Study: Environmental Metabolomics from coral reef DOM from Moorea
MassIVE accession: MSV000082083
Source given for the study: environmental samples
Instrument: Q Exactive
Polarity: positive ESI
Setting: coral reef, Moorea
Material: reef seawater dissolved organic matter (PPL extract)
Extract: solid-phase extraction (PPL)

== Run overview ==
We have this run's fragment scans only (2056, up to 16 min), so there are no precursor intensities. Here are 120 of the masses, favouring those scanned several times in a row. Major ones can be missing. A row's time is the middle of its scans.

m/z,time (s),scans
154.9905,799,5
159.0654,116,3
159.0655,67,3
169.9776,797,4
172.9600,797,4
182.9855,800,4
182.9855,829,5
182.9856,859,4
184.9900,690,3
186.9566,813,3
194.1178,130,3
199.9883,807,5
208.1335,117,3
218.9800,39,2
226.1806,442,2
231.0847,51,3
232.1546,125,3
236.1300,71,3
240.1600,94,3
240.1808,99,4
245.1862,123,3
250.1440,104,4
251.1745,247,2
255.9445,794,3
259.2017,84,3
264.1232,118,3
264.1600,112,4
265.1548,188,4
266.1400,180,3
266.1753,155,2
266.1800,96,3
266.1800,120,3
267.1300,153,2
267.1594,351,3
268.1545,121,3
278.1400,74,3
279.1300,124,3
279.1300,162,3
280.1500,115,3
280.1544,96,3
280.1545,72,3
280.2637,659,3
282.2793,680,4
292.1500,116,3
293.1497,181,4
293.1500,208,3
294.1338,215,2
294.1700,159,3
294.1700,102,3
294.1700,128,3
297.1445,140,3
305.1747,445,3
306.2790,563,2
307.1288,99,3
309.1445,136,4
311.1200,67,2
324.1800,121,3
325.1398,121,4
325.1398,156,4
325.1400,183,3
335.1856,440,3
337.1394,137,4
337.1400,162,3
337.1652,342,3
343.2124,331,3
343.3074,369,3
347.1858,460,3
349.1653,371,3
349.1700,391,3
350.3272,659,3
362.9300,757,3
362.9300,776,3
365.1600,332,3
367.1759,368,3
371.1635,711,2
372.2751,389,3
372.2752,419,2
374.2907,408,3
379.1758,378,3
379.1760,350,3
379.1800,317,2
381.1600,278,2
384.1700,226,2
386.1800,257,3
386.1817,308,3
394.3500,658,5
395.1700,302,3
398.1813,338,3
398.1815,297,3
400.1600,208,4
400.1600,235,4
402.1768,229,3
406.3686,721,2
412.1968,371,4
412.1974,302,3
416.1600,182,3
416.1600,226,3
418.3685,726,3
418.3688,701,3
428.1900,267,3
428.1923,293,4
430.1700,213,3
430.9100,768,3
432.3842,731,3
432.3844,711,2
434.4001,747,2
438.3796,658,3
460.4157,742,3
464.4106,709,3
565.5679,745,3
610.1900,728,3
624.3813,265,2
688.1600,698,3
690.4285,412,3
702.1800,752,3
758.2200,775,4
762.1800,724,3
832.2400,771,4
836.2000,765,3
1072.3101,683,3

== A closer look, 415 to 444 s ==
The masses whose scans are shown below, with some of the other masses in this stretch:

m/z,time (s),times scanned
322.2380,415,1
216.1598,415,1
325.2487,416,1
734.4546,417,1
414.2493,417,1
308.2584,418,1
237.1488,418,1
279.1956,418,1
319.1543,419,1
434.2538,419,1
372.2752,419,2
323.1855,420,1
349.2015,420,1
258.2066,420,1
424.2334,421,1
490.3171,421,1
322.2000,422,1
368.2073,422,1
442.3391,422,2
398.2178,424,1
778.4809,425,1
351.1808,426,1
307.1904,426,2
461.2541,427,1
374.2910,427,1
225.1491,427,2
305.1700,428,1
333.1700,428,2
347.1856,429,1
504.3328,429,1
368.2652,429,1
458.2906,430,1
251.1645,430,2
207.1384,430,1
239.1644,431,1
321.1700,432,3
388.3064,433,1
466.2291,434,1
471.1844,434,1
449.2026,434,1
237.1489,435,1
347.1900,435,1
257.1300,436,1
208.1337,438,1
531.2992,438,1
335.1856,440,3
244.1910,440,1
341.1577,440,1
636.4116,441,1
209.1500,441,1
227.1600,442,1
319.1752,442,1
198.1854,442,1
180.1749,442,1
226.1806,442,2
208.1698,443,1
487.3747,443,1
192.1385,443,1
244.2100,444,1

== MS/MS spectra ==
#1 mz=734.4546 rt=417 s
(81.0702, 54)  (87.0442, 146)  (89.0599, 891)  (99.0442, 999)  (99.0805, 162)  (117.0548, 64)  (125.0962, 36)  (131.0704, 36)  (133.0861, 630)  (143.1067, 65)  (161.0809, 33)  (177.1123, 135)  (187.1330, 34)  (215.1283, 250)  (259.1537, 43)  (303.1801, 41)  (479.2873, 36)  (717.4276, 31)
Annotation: Ion C33H68NO16+, likely [M+NH4]+ of C33H64O16; structure open. Confidence 0.97.
Assigned peaks: 81.0702: C6H9+; 87.0442: C4H7O2+; 89.0599: C4H9O2+; 99.0442: C5H7O2+; 99.0805: C6H11O+; 117.0548: C5H9O3+; 133.0861: C6H13O3+; 143.1067: C8H15O2+; 177.1123: C8H17O4+; 215.1283: C11H19O4+; 259.1537: C13H23O5+; 303.1801: C15H27O6+

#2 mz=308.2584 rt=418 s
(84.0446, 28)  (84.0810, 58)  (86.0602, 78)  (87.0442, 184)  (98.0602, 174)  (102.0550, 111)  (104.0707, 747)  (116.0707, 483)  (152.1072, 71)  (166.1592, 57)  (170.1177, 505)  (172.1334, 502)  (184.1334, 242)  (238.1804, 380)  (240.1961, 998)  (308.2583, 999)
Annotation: Composition C19H34NO2+; not identified further. Confidence 1.00.
Assigned peaks: 84.0810: C5H10N+; 86.0602: C4H8NO+; 87.0442: C4H7O2+; 98.0602: C5H8NO+; 102.0550: C4H8NO2+; 104.0707: C4H10NO2+; 116.0707: C5H10NO2+; 152.1072: C9H14NO+; 166.1592: C11H20N+; 170.1177: C9H16NO2+; 172.1334: C9H18NO2+; 184.1334: C10H18NO2+; 238.1804: C14H24NO2+ (loss of C5H10); 240.1961: C14H26NO2+ (loss of C5H8); 308.2583: C19H34NO2+ precursor

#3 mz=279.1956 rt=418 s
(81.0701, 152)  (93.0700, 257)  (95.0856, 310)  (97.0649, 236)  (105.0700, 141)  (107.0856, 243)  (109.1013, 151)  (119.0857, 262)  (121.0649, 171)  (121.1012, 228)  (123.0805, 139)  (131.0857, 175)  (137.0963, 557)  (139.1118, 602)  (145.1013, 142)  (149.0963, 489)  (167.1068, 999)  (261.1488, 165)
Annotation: Composition C17H27O3+; not identified further. Confidence 0.99.
Assigned peaks: 81.0701: C6H9+; 93.0700: C7H9+; 95.0856: C7H11+; 97.0649: C6H9O+; 105.0700: C8H9+; 107.0856: C8H11+; 109.1013: C8H13+; 119.0857: C9H11+; 121.0649: C8H9O+; 121.1012: C9H13+; 123.0805: C8H11O+; 131.0857: C10H11+; 137.0963: C9H13O+; 139.1118: C9H15O+; 145.1013: C11H13+; 149.0963: C10H13O+; 167.1068: C10H15O2+

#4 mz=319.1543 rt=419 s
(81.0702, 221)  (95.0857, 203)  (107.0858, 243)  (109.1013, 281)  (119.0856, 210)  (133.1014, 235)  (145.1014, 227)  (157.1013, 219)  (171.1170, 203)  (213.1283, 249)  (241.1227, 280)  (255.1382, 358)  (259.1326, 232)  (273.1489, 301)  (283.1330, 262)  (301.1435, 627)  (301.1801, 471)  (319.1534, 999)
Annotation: Composition C18H23O5+; not identified further. Confidence 1.00.
Assigned peaks: 81.0702: C6H9+; 95.0857: C7H11+; 107.0858: C8H11+; 109.1013: C8H13+; 119.0856: C9H11+; 133.1014: C10H13+; 145.1014: C11H13+; 157.1013: C12H13+; 171.1170: C13H15+; 213.1283: C15H17O+; 241.1227: C16H17O2+ (loss of C2H6O3); 255.1382: C17H19O2+ (loss of CH2O2 + H2O); 259.1326: C16H19O3+ (loss of C2H4O2); 273.1489: C17H21O3+ (loss of CH2O2); 283.1330: C18H19O3+ (loss of 2 H2O); 301.1435: C18H21O4+ (loss of H2O); 319.1534: C18H23O5+ precursor

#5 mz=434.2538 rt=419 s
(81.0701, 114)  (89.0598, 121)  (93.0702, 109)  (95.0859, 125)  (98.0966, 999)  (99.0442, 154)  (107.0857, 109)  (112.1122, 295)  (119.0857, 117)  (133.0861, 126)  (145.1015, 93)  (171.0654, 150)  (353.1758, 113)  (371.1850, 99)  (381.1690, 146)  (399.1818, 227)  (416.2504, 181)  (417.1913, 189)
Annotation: Fragments with one fitting formula: 171.0654 C8H11O4+, 145.1015 C11H13+, 133.0861 C6H13O3+, 119.0857 C9H11+, 112.1122 C7H14N+, 107.0857 C8H11+, 99.0442 C5H7O2+, 98.0966 C6H12N+, 95.0859 C7H11+, 93.0702 C7H9+, 89.0598 C4H9O2+, 81.0701 C6H9+. Ranked ion formulas (unconfirmed): C24H36NO6+ 0.39.

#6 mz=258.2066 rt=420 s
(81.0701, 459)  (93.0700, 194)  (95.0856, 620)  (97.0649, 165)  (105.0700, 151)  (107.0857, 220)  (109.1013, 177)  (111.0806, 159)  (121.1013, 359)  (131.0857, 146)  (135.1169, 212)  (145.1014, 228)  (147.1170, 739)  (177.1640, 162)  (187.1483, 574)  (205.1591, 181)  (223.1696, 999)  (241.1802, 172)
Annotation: Ion C14H28NO3+, likely [M+NH4]+ of C14H24O3; structure open. Confidence 0.97.
Assigned peaks: 81.0701: C6H9+; 93.0700: C7H9+; 95.0856: C7H11+; 97.0649: C6H9O+; 105.0700: C8H9+; 107.0857: C8H11+; 109.1013: C8H13+; 111.0806: C7H11O+; 121.1013: C9H13+; 131.0857: C10H11+; 135.1169: C10H15+; 145.1014: C11H13+; 147.1170: C11H15+; 177.1640: C13H21+; 187.1483: C14H19+; 205.1591: C14H21O+ (loss of 2 H2O + NH3); 223.1696: C14H23O2+ (loss of H2O + NH3); 241.1802: C14H25O3+ (loss of NH3)

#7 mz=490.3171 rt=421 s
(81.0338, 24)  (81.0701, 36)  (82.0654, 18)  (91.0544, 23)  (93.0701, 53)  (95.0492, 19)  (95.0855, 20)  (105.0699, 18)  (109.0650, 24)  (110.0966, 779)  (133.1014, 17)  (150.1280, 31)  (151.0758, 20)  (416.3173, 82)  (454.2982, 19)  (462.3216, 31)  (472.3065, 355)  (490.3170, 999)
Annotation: Composition C28H44NO6+; not identified further. Confidence 1.00.
Assigned peaks: 81.0701: C6H9+; 93.0701: C7H9+; 110.0966: C7H12N+; 416.3173: C26H42NO3+ (loss of C2H2O3); 462.3216: C27H44NO5+ (loss of CO); 472.3065: C28H42NO5+ (loss of H2O); 490.3170: C28H44NO6+ precursor

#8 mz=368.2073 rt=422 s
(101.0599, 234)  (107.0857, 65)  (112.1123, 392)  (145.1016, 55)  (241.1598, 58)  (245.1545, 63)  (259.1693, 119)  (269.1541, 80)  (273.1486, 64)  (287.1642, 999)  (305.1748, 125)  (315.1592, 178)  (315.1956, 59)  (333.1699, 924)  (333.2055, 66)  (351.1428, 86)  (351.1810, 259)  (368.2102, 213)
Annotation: Composition C19H30NO6+; not identified further. Confidence 1.00.
Assigned peaks: 101.0599: C5H9O2+; 107.0857: C8H11+; 145.1016: C11H13+; 241.1598: C17H21O+; 245.1545: C16H21O2+; 259.1693: C17H23O2+; 269.1541: C18H21O2+; 273.1486: C17H21O3+; 287.1642: C18H23O3+; 305.1748: C18H25O4+ (loss of CH5NO2); 315.1592: C19H23O4+ (loss of 2 H2O + NH3); 333.1699: C19H25O5+ (loss of H2O + NH3); 351.1810: C19H27O6+ (loss of NH3); 368.2102: C19H30NO6+ precursor

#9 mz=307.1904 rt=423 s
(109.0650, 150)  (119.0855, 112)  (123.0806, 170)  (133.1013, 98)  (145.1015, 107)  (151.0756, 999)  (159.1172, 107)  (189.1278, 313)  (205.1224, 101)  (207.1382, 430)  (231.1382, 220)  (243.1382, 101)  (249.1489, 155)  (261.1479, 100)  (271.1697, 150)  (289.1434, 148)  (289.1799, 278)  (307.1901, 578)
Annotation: Composition C18H27O4+; not identified further. Confidence 1.00.
Assigned peaks: 109.0650: C7H9O+; 119.0855: C9H11+; 123.0806: C8H11O+; 133.1013: C10H13+; 145.1015: C11H13+; 151.0756: C9H11O2+; 159.1172: C12H15+; 189.1278: C13H17O+; 205.1224: C13H17O2+; 207.1382: C13H19O2+; 231.1382: C15H19O2+ (loss of C3H8O2); 243.1382: C16H19O2+; 249.1489: C15H21O3+ (loss of C3H6O); 261.1479: C16H21O3+ (loss of C2H6O); 271.1697: C18H23O2+ (loss of 2 H2O); 289.1799: C18H25O3+ (loss of H2O); 307.1901: C18H27O4+ precursor

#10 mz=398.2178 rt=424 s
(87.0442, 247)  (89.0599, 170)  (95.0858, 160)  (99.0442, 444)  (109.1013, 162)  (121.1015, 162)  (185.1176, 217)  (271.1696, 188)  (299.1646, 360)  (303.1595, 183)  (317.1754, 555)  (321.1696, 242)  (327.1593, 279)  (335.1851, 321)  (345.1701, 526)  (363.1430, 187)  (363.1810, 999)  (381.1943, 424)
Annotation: Ion C20H32NO7+, likely [M+NH4]+ of C20H28O7; structure open. Confidence 0.93.
Assigned peaks: 87.0442: C4H7O2+; 89.0599: C4H9O2+; 95.0858: C7H11+; 99.0442: C5H7O2+; 109.1013: C8H13+; 121.1015: C9H13+; 185.1176: C10H17O3+; 271.1696: C18H23O2+; 299.1646: C19H23O3+; 303.1595: C18H23O4+; 317.1754: C19H25O4+; 321.1696: C18H25O5+ (loss of C2H7NO2); 327.1593: C20H23O4+; 335.1851: C19H27O5+ (loss of CH5NO2); 345.1701: C20H25O5+ (loss of 2 H2O + NH3); 363.1810: C20H27O6+ (loss of H2O + NH3)

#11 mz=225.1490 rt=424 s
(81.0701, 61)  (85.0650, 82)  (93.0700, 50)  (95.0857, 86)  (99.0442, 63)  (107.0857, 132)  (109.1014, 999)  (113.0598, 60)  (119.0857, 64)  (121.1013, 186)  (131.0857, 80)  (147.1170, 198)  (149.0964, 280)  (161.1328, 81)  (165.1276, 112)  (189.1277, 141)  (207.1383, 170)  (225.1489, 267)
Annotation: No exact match. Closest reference: 7-methylidene-10-oxo-4-propan-2-ylundec-5-enoic acid, C=C(C=CC(CCC(=O)O)C(C)C)CCC(C)=O ([M+H]+ 253.1798), shifted by -28.0313 (-C2H4). So [M+H]+ of C13H20O3. The formula is firmer than the structure.
Assigned peaks: 81.0701: C6H9+; 85.0650: C5H9O+; 93.0700: C7H9+; 95.0857: C7H11+; 99.0442: C5H7O2+; 107.0857: C8H11+; 109.1014: C8H13+; 113.0598: C6H9O2+; 119.0857: C9H11+; 121.1013: C9H13+; 131.0857: C10H11+; 147.1170: C11H15+ (loss of C2H6O3); 149.0964: C10H13O+ (loss of C3H8O2); 161.1328: C12H17+ (loss of CH2O2 + H2O); 165.1276: C11H17O+ (loss of C2H4O2); 189.1277: C13H17O+ (loss of 2 H2O); 207.1383: C13H19O2+ (loss of H2O); 225.1489: C13H21O3+ precursor

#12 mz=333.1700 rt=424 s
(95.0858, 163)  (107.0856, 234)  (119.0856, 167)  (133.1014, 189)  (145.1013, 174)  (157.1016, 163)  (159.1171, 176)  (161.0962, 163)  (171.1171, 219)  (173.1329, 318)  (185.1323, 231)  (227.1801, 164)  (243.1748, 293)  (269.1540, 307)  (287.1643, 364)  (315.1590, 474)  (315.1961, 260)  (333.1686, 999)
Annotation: Composition C19H25O5+; not identified further. Confidence 1.00.
Assigned peaks: 95.0858: C7H11+; 107.0856: C8H11+; 119.0856: C9H11+; 133.1014: C10H13+; 145.1013: C11H13+; 157.1016: C12H13+; 159.1171: C12H15+; 161.0962: C11H13O+; 171.1171: C13H15+; 173.1329: C13H17+; 185.1323: C14H17+; 227.1801: C17H23+; 243.1748: C17H23O+ (loss of C2H2O4); 269.1540: C18H21O2+ (loss of CH2O2 + H2O); 287.1643: C18H23O3+ (loss of CH2O2); 315.1590: C19H23O4+ (loss of H2O); 333.1686: C19H25O5+ precursor

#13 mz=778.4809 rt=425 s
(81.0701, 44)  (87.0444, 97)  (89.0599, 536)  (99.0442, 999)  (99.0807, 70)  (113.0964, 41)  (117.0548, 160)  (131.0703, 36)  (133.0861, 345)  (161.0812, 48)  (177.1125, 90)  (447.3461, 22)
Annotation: Ion C35H72NO17+, likely [M+NH4]+ of C35H68O17; structure open. Confidence 0.99.
Structure candidates for C35H68O17 [M+NH4]+, most likely first: C#CCOCCOCCOCCOCCOCCOCCOCCOCCOCCOCCOCCOCCOCCOCCOCCOCCO 16%; none of these 84%
Assigned peaks: 81.0701: C6H9+; 87.0444: C4H7O2+; 89.0599: C4H9O2+; 99.0442: C5H7O2+; 99.0807: C6H11O+; 113.0964: C7H13O+; 117.0548: C5H9O3+; 133.0861: C6H13O3+; 161.0812: C7H13O4+; 177.1125: C8H17O4+

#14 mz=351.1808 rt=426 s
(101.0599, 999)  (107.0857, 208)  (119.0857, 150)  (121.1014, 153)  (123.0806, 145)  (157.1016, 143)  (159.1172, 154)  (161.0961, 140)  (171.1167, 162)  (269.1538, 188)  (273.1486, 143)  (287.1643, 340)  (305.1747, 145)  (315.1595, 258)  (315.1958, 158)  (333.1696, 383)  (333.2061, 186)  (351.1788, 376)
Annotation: Ion C19H27O6+, likely [M+H]+ of C19H26O6; structure open. Confidence 0.88.
Assigned peaks: 101.0599: C5H9O2+; 107.0857: C8H11+; 119.0857: C9H11+; 121.1014: C9H13+; 123.0806: C8H11O+; 157.1016: C12H13+; 159.1172: C12H15+; 161.0961: C11H13O+; 171.1167: C13H15+; 269.1538: C18H21O2+; 273.1486: C17H21O3+ (loss of C2H6O3); 287.1643: C18H23O3+ (loss of CH2O2 + H2O); 305.1747: C18H25O4+ (loss of CH2O2); 315.1595: C19H23O4+ (loss of 2 H2O); 333.1696: C19H25O5+ (loss of H2O); 351.1788: C19H27O6+ precursor

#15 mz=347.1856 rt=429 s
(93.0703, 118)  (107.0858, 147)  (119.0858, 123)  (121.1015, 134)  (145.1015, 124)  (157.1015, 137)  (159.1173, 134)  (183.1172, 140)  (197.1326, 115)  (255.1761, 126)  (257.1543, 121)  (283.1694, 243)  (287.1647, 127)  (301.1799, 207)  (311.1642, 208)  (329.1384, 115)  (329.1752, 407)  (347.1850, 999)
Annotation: Composition C20H27O5+; not identified further. Confidence 1.00.
Assigned peaks: 93.0703: C7H9+; 107.0858: C8H11+; 119.0858: C9H11+; 121.1015: C9H13+; 145.1015: C11H13+; 157.1015: C12H13+; 159.1173: C12H15+; 183.1172: C14H15+; 197.1326: C15H17+; 257.1543: C17H21O2+ (loss of C3H6O3); 283.1694: C19H23O2+ (loss of CH2O2 + H2O); 287.1647: C18H23O3+ (loss of C2H4O2); 301.1799: C19H25O3+ (loss of CH2O2); 311.1642: C20H23O3+ (loss of 2 H2O); 329.1752: C20H25O4+ (loss of H2O); 347.1850: C20H27O5+ precursor

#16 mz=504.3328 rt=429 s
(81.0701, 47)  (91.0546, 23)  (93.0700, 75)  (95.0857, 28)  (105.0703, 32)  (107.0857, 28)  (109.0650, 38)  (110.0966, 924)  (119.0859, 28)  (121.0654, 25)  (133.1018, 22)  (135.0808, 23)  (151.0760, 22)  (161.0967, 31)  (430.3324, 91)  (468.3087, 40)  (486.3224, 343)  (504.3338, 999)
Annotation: Composition C29H46NO6+; not identified further. Confidence 1.00.
Assigned peaks: 81.0701: C6H9+; 93.0700: C7H9+; 109.0650: C7H9O+; 110.0966: C7H12N+; 430.3324: C27H44NO3+ (loss of C2H2O3); 486.3224: C29H44NO5+ (loss of H2O); 504.3338: C29H46NO6+ precursor

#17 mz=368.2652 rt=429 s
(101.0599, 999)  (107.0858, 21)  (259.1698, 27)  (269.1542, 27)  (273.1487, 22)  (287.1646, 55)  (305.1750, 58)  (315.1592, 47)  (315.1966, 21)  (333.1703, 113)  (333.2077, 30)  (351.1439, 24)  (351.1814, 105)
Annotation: Ion C17H38NO7+, likely [M+NH4]+ of C17H34O7; structure open. Confidence 0.90.
Assigned peaks: 101.0599: C5H9O2+

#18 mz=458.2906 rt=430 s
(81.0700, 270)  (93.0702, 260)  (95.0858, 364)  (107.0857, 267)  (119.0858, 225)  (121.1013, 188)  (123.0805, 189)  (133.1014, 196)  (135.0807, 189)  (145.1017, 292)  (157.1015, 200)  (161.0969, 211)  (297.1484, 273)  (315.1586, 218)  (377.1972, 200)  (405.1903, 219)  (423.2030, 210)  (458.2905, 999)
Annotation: Composition C27H40NO5+; not identified further. Confidence 0.95.
Assigned peaks: 81.0700: C6H9+; 93.0702: C7H9+; 95.0858: C7H11+; 107.0857: C8H11+; 119.0858: C9H11+; 121.1013: C9H13+; 123.0805: C8H11O+; 133.1014: C10H13+; 135.0807: C9H11O+; 145.1017: C11H13+; 157.1015: C12H13+; 161.0969: C11H13O+; 297.1484: C19H21O3+; 315.1586: C19H23O4+; 458.2905: C27H40NO5+ precursor

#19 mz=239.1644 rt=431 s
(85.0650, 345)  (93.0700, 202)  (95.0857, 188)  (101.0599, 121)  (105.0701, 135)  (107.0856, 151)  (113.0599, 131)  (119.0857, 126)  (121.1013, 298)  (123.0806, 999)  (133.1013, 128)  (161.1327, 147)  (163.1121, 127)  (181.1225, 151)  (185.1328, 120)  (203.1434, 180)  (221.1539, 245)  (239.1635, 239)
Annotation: Level 3: related to the [M+H]+ ion of 7-methylidene-10-oxo-4-propan-2-ylundec-5-enoic acid, C=C(C=CC(CCC(=O)O)C(C)C)CCC(C)=O, with -CH2 (-14.0157 Da). That gives C14H22O3 ([M+H]+). The formula is firmer than the structure.
Assigned peaks: 85.0650: C5H9O+; 93.0700: C7H9+; 95.0857: C7H11+; 101.0599: C5H9O2+; 105.0701: C8H9+; 107.0856: C8H11+; 113.0599: C6H9O2+; 119.0857: C9H11+; 121.1013: C9H13+; 123.0806: C8H11O+; 133.1013: C10H13+; 161.1327: C12H17+ (loss of C2H6O3); 163.1121: C11H15O+ (loss of C3H8O2); 181.1225: C11H17O2+ (loss of C3H6O); 185.1328: C14H17+ (loss of 3 H2O); 203.1434: C14H19O+ (loss of 2 H2O); 221.1539: C14H21O2+ (loss of H2O); 239.1635: C14H23O3+ precursor

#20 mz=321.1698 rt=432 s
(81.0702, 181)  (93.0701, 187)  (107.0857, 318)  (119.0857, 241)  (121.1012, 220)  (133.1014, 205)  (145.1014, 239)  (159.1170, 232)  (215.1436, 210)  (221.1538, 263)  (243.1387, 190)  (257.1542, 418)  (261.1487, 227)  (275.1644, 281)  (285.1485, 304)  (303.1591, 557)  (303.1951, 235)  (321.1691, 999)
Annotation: Ion C18H25O5+, likely [M+H]+ of C18H24O5; structure open. Confidence 0.72.
Structure candidates for C18H24O5 [M+H]+, most likely first: CC12CCCC1=C1OC(=O)C3CC(=O)C(O)C(O)C3(C)C1CC2 7%; CC12CC(=O)C3C(CCC(=O)C3(C)CCC(=O)O)C1CCC2=O 5%; none of these 88%
Assigned peaks: 81.0702: C6H9+; 93.0701: C7H9+; 107.0857: C8H11+; 119.0857: C9H11+; 121.1012: C9H13+; 133.1014: C10H13+; 145.1014: C11H13+; 159.1170: C12H15+; 215.1436: C15H19O+; 221.1538: C14H21O2+; 243.1387: C16H19O2+ (loss of C2H6O3); 257.1542: C17H21O2+ (loss of CH2O2 + H2O); 261.1487: C16H21O3+ (loss of C2H4O2); 275.1644: C17H23O3+ (loss of CH2O2); 285.1485: C18H21O3+ (loss of 2 H2O); 303.1591: C18H23O4+ (loss of H2O); 321.1691: C18H25O5+ precursor

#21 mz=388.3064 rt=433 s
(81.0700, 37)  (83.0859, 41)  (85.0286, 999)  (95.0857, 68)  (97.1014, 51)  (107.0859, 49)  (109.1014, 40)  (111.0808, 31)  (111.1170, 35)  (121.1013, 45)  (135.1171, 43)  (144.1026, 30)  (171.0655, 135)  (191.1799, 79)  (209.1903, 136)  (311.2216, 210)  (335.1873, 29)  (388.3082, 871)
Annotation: Lipid: CAR 14:0;O (C21H41NO5, [M+H]+).
Assigned peaks: 83.0859: C6H11+; 85.0286: C4H5O2+; 95.0857: C7H11+; 97.1014: C7H13+; 107.0859: C8H11+; 121.1013: C9H13+; 135.1171: C10H15+; 171.0655: C8H11O4+; 191.1799: C14H23+; 209.1903: C14H25O+; 311.2216: C18H31O4+; 388.3082: C21H42NO5+ precursor

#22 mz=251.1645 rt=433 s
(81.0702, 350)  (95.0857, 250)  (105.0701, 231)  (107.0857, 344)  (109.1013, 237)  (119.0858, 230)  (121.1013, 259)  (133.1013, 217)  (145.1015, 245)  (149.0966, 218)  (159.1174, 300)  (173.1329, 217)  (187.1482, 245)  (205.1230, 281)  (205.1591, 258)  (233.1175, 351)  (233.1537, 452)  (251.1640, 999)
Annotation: Ion C15H23O3+, likely [M+H]+ of C15H22O3; structure open. A better scan would help confirm this. Confidence 0.85.
Assigned peaks: 81.0702: C6H9+; 95.0857: C7H11+; 105.0701: C8H9+; 107.0857: C8H11+; 109.1013: C8H13+; 119.0858: C9H11+; 121.1013: C9H13+; 133.1013: C10H13+; 145.1015: C11H13+; 149.0966: C10H13O+; 159.1174: C12H15+ (loss of C3H8O3); 173.1329: C13H17+ (loss of C2H6O3); 187.1482: C14H19+ (loss of CH2O2 + H2O); 205.1230: C13H17O2+ (loss of C2H6O); 205.1591: C14H21O+ (loss of CH2O2); 233.1537: C15H21O2+ (loss of H2O); 251.1640: C15H23O3+ precursor

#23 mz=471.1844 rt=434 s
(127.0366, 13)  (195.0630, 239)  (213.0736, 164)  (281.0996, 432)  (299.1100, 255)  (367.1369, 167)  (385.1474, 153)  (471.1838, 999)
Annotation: [M+Na]+ of C20H32O11, probably CC(O)CC(=O)OC(C)CC(=O)OC(C)CC(=O)OC(C)CC(=O)OC(C)CC(=O)O. Confidence 0.78. Class: Carboxylic acids and derivatives.
Structure candidates for C20H32O11 [M+Na]+, most likely first: CC(O)CC(=O)OC(C)CC(=O)OC(C)CC(=O)OC(C)CC(=O)OC(C)CC(=O)O 78%; none of these 22%
Assigned peaks: 195.0630: C8H12NaO4+; 213.0736: C8H14NaO5+; 281.0996: C12H18NaO6+; 299.1100: C12H20NaO7+; 367.1369: C16H24NaO8+; 385.1474: C16H26NaO9+ (loss of C4H6O2); 471.1838: C20H32NaO11+ precursor

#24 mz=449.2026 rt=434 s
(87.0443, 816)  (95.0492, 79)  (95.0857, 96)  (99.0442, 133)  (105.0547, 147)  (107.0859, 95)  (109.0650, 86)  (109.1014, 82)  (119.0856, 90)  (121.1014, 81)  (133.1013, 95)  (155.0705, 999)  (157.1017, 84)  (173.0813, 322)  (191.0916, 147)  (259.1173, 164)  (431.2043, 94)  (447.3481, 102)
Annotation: Appears at about the same time as scan 23, and the two masses fit one molecule, C20H32O11, as [M+Na]+ there and [M+H]+ here. So this ion is probably C20H33O11+.
Assigned peaks: 87.0443: C4H7O2+; 95.0492: C6H7O+; 95.0857: C7H11+; 99.0442: C5H7O2+; 105.0547: C4H9O3+; 107.0859: C8H11+; 109.0650: C7H9O+; 109.1014: C8H13+; 119.0856: C9H11+; 121.1014: C9H13+; 133.1013: C10H13+; 155.0705: C8H11O3+; 157.1017: C12H13+; 173.0813: C8H13O4+; 191.0916: C8H15O5+; 259.1173: C12H19O6+

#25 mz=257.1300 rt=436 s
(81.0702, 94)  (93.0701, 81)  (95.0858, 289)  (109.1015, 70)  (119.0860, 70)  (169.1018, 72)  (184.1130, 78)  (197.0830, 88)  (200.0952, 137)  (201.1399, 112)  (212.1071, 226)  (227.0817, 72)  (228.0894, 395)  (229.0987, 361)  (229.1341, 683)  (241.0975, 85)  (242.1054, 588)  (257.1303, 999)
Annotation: Composition C15H17N2O2+; not identified further. Confidence 1.00.
Assigned peaks: 81.0702: C6H9+; 93.0701: C7H9+; 95.0858: C7H11+; 109.1015: C8H13+; 119.0860: C9H11+; 169.1018: C13H13+ (loss of C2H4N2O2); 184.1130: C13H14N+ (loss of C2H3NO2); 197.0830: C13H11NO+•; 200.0952: C12H12N2O+•; 212.1071: C14H14NO+ (loss of CH3NO); 227.0817: C13H11N2O2+ (loss of C2H6); 228.0894: C13H12N2O2+•; 229.1341: C14H17N2O+ (loss of CO); 241.0975: C14H13N2O2+ (loss of CH4); 242.1054: C14H14N2O2+•; 257.1303: C15H17N2O2+ precursor

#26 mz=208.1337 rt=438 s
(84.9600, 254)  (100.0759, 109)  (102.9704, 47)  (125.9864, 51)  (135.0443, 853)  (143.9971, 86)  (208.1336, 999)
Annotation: Composition C12H18NO2+; not identified further. Confidence 1.00. Class: Benzene and substituted derivatives.
Assigned peaks: 100.0759: C5H10NO+; 135.0443: C8H7O2+ (loss of C4H11N); 208.1336: C12H18NO2+ precursor

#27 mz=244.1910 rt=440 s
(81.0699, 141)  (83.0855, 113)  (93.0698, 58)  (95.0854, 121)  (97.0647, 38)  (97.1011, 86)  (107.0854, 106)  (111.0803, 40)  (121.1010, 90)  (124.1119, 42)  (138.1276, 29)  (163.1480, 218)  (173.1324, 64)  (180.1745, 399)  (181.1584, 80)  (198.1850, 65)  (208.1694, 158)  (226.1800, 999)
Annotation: Ion C13H26NO3+, likely [M+H]+ of C13H25NO3; structure open. Confidence 0.99. Class: Fatty Acyls.
Structure candidates for C13H25NO3 [M+H]+, most likely first: 13-amino-13-oxotridecanoic acid, NC(=O)CCCCCCCCCCCC(=O)O (in silico) 21%; none of these 79%
Assigned peaks: 81.0699: C6H9+; 83.0855: C6H11+; 93.0698: C7H9+; 95.0854: C7H11+; 97.1011: C7H13+; 107.0854: C8H11+; 121.1010: C9H13+; 124.1119: C8H14N+; 163.1480: C12H19+; 173.1324: C13H17+; 180.1745: C12H22N+ (loss of CH2O2 + H2O); 181.1584: C12H21O+ (loss of CH5NO2); 198.1850: C12H24NO+ (loss of CH2O2); 208.1694: C13H22NO+ (loss of 2 H2O); 226.1800: C13H24NO2+ (loss of H2O)

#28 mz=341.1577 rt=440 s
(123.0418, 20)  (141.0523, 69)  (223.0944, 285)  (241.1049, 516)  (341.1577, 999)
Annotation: Ion C15H26NaO7+, likely [M+Na]+ of C15H26O7; structure open. Confidence 0.97.
Assigned peaks: 141.0523: C5H10NaO3+; 223.0944: C10H16NaO4+; 241.1049: C10H18NaO5+; 341.1577: C15H26NaO7+ precursor

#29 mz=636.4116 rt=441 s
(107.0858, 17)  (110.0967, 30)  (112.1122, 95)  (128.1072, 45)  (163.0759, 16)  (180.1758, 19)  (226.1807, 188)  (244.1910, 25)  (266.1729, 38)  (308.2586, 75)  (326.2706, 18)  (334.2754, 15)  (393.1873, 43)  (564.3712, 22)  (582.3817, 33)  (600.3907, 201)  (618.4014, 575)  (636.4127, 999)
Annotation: Tentative composition C35H58NO9+. Confidence 0.75.
Assigned peaks: 110.0967: C7H12N+; 112.1122: C7H14N+; 128.1072: C7H14NO+; 226.1807: C13H24NO2+; 244.1910: C13H26NO3+; 308.2586: C19H34NO2+; 600.3907: C35H54NO7+ (loss of 2 H2O); 618.4014: C35H56NO8+ (loss of H2O); 636.4127: C35H58NO9+ precursor

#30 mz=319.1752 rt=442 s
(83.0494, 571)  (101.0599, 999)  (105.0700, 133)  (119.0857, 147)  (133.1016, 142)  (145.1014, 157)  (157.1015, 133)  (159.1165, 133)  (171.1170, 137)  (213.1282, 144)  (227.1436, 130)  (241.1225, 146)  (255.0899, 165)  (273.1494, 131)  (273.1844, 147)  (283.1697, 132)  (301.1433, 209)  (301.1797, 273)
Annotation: Appears at about the same time as scan 28, and the two masses fit one molecule, C15H26O7, as [M+Na]+ there and [M+H]+ here. That would make the ion C15H27O7+.
Assigned peaks: 83.0494: C5H7O+; 101.0599: C5H9O2+; 105.0700: C8H9+; 119.0857: C9H11+; 133.1016: C10H13+; 145.1014: C11H13+; 157.1015: C12H13+; 159.1165: C12H15+; 171.1170: C13H15+

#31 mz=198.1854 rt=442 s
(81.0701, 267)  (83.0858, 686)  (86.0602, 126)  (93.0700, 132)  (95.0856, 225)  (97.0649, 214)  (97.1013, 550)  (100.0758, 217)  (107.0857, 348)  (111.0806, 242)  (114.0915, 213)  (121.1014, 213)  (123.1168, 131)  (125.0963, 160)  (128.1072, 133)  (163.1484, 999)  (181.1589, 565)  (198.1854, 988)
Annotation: Composition C12H24NO+; not identified further. Confidence 1.00.
Assigned peaks: 81.0701: C6H9+; 83.0858: C6H11+; 86.0602: C4H8NO+; 93.0700: C7H9+; 95.0856: C7H11+; 97.0649: C6H9O+; 97.1013: C7H13+; 100.0758: C5H10NO+ (loss of C7H14); 107.0857: C8H11+; 111.0806: C7H11O+ (loss of C5H13N); 114.0915: C6H12NO+ (loss of C6H12); 121.1014: C9H13+; 123.1168: C9H15+ (loss of C3H9NO); 125.0963: C8H13O+ (loss of C4H11N); 128.1072: C7H14NO+ (loss of C5H10); 163.1484: C12H19+ (loss of H2O + NH3); 181.1589: C12H21O+ (loss of NH3); 198.1854: C12H24NO+ precursor

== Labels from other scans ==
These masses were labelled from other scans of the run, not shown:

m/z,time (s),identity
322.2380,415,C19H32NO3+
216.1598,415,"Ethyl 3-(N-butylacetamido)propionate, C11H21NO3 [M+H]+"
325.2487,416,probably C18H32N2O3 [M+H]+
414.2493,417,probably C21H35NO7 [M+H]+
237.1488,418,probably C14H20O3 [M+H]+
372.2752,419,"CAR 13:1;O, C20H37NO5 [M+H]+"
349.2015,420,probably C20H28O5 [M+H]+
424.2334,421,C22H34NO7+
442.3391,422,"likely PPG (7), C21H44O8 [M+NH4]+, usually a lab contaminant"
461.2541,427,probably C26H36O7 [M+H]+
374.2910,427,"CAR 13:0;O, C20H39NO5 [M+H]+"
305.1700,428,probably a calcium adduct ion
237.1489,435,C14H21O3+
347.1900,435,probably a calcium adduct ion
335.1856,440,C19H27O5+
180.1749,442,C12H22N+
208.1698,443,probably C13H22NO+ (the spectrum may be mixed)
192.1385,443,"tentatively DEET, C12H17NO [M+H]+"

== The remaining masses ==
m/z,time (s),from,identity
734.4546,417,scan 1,"probably C33H64O16 [M+NH4]+, in a PEG-type series, so probably a contaminant"
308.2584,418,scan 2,C19H34NO2+
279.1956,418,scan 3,C17H27O3+
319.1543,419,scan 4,C18H23O5+
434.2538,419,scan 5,unassigned
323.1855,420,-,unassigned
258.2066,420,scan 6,probably C14H24O3 [M+NH4]+
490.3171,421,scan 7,C28H44NO6+
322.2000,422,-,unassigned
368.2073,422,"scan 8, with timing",probably [M+NH4]+ of the molecule that gives 351.1808 (C19H26O6)
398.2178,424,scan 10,probably C20H28O7 [M+NH4]+
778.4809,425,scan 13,"probably C35H68O17 [M+NH4]+, in a PEG-type series, so probably a contaminant"
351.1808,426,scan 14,probably C19H26O6 [M+H]+
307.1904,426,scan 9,C18H27O4+
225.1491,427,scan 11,probably C13H20O3 [M+H]+
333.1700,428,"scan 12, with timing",probably [M+H-H2O]+ of the molecule that gives 351.1808 (C19H26O6)
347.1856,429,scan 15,C20H27O5+
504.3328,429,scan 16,C29H46NO6+
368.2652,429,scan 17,probably C17H34O7 [M+NH4]+
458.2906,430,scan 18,C27H40NO5+
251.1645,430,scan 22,probably C15H22O3 [M+H]+
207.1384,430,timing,probably [M+H-H2O]+ of the molecule that gives 225.1491 (C13H20O3)
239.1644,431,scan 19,probably C14H22O3 [M+H]+
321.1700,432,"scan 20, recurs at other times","probably C18H24O5 [M+H]+ (perhaps background, or a peak's tail)"
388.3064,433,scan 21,"CAR 14:0;O, C21H41NO5 [M+H]+"
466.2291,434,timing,probably [M+NH4]+ of the molecule that gives 471.1844 (C20H32O11)
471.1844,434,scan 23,"likely CC(O)CC(=O)OC(C)CC(=O)OC(C)CC(=O)OC(C)CC(=O)OC(C)CC(=O)O, C20H32O11 [M+Na]+"
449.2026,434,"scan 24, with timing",probably [M+H]+ of the molecule that gives 471.1844 (C20H32O11)
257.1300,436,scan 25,C15H17N2O2+
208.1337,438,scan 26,C12H18NO2+
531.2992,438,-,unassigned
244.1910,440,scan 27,probably C13H25NO3 [M+H]+
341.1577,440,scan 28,probably C15H26O7 [M+Na]+
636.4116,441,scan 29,tentatively C35H58NO9+
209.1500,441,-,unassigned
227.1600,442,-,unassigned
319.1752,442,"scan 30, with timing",probably [M+H]+ of the molecule that gives 341.1577 (C15H26O7)
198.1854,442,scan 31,C12H24NO+
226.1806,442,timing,probably [M+H-H2O]+ of the molecule that gives 244.1910 (C13H25NO3)
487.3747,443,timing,probably [2M+H]+ of the molecule that gives 244.1910 (C13H25NO3)
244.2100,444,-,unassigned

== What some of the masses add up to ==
- At 426 s, 3 masses probably come from one molecule, C19H26O6: 351.1808 [M+H]+, 368.2073 [M+NH4]+ and 333.1700 [M+H-H2O]+.
- At 427 s, 2 masses probably come from one molecule, C13H20O3: 225.1491 [M+H]+ and 207.1384 [M+H-H2O]+.
- At 434 s, 3 masses probably come from one molecule, likely CC(O)CC(=O)OC(C)CC(=O)OC(C)CC(=O)OC(C)CC(=O)OC(C)CC(=O)O (C20H32O11): 471.1844 [M+Na]+, 449.2026 [M+H]+ and 466.2291 [M+NH4]+.
- At 440 s, 3 masses probably come from one molecule, C13H25NO3: 244.1910 [M+H]+, 226.1806 [M+H-H2O]+ and 487.3747 [2M+H]+.
- At 440 s, 2 masses probably come from one molecule, C15H26O7: 341.1577 [M+Na]+ and 319.1752 [M+H]+.